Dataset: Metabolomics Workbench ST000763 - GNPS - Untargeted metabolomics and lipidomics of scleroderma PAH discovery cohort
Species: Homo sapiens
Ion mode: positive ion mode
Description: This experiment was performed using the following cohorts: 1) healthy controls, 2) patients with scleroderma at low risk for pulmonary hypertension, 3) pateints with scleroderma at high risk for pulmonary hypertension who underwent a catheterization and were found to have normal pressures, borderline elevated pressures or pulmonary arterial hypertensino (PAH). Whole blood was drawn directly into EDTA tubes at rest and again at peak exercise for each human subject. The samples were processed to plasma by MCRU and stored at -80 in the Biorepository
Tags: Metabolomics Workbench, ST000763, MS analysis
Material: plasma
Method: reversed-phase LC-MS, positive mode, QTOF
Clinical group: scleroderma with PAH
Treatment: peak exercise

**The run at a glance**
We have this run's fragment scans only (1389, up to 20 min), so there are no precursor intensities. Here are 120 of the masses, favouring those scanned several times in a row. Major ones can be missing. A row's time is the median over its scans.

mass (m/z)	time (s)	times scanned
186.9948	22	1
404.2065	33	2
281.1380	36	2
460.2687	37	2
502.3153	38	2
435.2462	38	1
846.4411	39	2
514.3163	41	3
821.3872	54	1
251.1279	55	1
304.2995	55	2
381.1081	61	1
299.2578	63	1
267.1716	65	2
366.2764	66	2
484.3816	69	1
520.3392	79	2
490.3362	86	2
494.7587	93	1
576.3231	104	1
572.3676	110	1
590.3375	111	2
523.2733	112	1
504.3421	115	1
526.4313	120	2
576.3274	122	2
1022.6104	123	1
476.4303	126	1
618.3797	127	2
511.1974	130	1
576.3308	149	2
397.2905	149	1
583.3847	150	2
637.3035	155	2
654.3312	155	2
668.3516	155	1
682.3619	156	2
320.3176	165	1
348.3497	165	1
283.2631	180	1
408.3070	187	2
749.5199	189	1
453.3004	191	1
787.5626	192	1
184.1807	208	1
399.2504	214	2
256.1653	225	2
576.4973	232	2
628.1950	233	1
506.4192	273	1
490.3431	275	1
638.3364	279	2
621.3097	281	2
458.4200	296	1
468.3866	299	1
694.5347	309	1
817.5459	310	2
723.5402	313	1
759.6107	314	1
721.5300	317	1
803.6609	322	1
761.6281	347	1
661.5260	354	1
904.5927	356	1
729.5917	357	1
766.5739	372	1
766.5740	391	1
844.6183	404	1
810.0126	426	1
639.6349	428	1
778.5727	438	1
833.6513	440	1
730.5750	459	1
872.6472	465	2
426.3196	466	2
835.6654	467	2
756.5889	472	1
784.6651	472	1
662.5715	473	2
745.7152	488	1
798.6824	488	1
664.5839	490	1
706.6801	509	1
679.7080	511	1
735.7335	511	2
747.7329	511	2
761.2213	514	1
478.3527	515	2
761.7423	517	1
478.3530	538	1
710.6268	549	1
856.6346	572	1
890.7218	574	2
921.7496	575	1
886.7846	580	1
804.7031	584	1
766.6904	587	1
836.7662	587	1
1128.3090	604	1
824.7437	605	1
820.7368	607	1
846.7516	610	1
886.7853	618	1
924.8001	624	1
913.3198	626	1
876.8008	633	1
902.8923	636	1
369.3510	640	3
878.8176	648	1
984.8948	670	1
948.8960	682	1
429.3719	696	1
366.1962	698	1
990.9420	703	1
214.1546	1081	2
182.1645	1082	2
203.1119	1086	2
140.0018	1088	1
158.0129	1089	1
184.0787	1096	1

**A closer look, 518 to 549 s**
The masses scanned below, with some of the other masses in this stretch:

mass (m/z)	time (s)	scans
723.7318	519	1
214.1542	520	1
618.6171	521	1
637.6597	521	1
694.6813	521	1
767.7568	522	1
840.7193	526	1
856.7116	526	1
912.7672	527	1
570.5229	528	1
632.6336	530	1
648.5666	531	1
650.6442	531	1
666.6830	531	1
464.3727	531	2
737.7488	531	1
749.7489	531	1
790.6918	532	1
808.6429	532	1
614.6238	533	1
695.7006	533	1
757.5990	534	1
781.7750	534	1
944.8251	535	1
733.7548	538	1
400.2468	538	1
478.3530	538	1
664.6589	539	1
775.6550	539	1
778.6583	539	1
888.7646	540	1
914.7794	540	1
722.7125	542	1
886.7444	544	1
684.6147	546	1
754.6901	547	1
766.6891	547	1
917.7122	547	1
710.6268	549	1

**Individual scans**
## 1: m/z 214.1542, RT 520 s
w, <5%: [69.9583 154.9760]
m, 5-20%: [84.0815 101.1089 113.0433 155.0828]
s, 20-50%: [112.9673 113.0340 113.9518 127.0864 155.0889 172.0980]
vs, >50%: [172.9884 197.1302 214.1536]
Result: By mass alone: 113.0340 C4H5N2O2+, 84.0815 C5H10N+.

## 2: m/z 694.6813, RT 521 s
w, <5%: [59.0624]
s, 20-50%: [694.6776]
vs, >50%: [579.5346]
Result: Likely inorganic or metal-containing ion. (p = 0.80)

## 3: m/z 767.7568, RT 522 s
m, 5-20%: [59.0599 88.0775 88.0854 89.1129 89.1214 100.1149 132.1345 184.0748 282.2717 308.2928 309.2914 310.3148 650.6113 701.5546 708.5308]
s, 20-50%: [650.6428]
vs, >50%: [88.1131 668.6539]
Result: By mass alone: 88.1131 C5H14N+, 59.0599 C2H7N2+.

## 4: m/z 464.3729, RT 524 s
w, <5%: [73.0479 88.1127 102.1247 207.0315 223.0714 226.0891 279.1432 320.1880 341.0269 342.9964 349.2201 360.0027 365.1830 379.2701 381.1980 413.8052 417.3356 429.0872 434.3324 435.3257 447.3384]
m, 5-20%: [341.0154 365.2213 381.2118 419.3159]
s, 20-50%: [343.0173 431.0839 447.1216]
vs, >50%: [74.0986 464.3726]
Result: Tentative composition C28H50NO4+. A better scan would help confirm this.

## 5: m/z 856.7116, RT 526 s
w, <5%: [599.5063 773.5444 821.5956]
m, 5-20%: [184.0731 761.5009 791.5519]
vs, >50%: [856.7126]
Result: Lipid: PC O-42:2 (C50H98NO7P, [M+H]+).
Assigned peaks:
  184.0731: C5H15NO4P+
  856.7126: C50H99NO7P+ (precursor)

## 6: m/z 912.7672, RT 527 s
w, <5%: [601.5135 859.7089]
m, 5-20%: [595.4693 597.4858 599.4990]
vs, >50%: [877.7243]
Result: Tentative composition C57H102NO7+.
Assigned peaks:
  595.4693: C39H63O4+
  597.4858: C39H65O4+
  877.7243: C57H97O6+

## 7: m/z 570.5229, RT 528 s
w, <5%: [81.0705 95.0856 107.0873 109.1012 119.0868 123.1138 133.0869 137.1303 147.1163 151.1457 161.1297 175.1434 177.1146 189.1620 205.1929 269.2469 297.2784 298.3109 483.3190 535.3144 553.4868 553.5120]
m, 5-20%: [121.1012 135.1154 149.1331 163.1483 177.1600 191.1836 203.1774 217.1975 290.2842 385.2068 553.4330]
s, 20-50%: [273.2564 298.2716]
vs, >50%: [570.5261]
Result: By mass alone: 163.1483 C12H19+, 149.1331 C11H17+, 147.1163 C11H15+, 133.0869 C6H13O3+, 121.1012 C9H13+, 109.1012 C8H13+, 95.0856 C7H11+, 81.0705 C6H9+.

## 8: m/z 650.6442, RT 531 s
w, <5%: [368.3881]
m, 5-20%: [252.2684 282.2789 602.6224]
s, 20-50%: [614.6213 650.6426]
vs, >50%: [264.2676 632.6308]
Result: Lipid: Cer 18:1;O2/24:0 (C42H83NO3, [M+H]+).
Assigned peaks:
  252.2684: C17H34N+
  264.2676: C18H34N+
  282.2789: C18H36NO+
  368.3881: C24H50NO+
  602.6224: C41H80NO+
  614.6213: C42H80NO+
  650.6426: C42H84NO3+ (precursor)

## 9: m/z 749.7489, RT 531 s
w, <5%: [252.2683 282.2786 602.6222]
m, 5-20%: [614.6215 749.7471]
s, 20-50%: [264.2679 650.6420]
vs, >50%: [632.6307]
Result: The ion is C48H97N2O3+.

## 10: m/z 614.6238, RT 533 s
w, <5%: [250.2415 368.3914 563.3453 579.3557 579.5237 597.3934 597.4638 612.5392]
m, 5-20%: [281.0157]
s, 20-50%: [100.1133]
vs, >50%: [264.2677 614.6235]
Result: Appears at about the same time as scan 8, and together they fit one molecule, C42H83NO3, as [M+H]+ there and [M+H-2H2O]+ here. Tentatively the lipid Cer 42:1;O2 (C42H83NO3, [M+H-2H2O]+). Another ion of the same compound would help confirm this. (p = 0.50).
Assigned peaks:
  264.2677: C18H34N+
  614.6235: C42H80NO+ (precursor)

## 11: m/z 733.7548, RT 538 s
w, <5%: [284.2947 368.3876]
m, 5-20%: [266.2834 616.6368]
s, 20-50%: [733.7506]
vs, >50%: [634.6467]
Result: Ranked ion formulas (unconfirmed): C48H97N2O2+, score 0.41.

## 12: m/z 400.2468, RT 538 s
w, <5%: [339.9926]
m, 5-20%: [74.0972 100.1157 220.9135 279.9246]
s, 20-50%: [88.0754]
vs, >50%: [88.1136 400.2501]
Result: By mass alone: 88.0754 C4H10NO+, 74.0972 C4H12N+.

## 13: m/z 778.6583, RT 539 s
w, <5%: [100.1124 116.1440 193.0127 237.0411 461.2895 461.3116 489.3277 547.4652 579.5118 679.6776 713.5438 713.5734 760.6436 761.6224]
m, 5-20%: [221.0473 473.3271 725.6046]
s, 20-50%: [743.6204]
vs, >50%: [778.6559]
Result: Neutral losses: H2O + NH3 to 743.6204. By mass alone: 100.1124 C6H14N+.

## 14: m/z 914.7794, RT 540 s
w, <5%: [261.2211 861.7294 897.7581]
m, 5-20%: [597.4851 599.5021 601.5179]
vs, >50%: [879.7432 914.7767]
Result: Tentative composition C57H104NO7+.
Assigned peaks:
  597.4851: C39H65O4+
  599.5021: C39H67O4+
  601.5179: C39H69O4+
  861.7294: C57H97O5+
  879.7432: C57H99O6+
  897.7581: C57H101O7+
  914.7767: C57H104NO7+ (precursor)

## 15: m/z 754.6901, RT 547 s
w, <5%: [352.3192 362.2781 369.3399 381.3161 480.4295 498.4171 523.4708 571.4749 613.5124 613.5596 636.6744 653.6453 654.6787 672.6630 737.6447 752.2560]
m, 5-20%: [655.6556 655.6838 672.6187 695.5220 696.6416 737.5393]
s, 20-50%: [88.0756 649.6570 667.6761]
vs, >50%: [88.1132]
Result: The ion is C46H92NO6+. A better scan would help confirm this.

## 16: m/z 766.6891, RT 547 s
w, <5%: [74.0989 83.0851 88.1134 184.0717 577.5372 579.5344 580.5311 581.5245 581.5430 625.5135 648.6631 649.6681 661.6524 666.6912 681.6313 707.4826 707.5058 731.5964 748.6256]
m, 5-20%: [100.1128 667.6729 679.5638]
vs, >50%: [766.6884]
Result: By mass alone: 100.1128 C6H14N+, 83.0851 C6H11+.

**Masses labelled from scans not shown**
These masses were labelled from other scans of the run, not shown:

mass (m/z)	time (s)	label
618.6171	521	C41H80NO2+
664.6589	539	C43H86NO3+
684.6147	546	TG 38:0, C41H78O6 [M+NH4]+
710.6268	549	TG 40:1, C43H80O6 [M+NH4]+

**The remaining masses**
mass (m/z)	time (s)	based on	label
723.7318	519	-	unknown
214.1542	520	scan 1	unknown
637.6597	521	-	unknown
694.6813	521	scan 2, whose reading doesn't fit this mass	unknown
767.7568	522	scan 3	unknown
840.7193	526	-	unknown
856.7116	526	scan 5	PC O-42:2, C50H98NO7P [M+H]+
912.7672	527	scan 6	tentatively C57H102NO7+
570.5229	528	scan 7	unknown
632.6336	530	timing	probably [M+H-H2O]+ of the molecule that gives 650.6442 (Cer 18:1;O2/24:0)
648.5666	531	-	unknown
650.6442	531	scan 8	Cer 18:1;O2/24:0, C42H83NO3 [M+H]+
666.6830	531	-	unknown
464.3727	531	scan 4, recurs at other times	tentatively C28H50NO4+ (perhaps background, or a peak's tail)
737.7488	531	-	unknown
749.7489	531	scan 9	probably C48H97N2O3+
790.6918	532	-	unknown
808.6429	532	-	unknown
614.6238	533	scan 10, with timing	probably [M+H-2H2O]+ of the molecule that gives 650.6442 (Cer 18:1;O2/24:0)
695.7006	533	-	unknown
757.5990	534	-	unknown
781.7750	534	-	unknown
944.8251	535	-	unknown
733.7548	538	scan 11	unknown
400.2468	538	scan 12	unknown
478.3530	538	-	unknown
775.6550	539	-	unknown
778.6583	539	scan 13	unknown
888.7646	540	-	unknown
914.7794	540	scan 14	tentatively C57H104NO7+
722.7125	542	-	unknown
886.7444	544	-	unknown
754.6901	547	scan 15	probably C46H92NO6+
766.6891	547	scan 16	unknown
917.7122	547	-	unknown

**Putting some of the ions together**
- At 531 s, 3 masses probably come from one molecule, Cer 18:1;O2/24:0 (C42H83NO3): 650.6442 [M+H]+, 632.6336 [M+H-H2O]+ and 614.6238 [M+H-2H2O]+.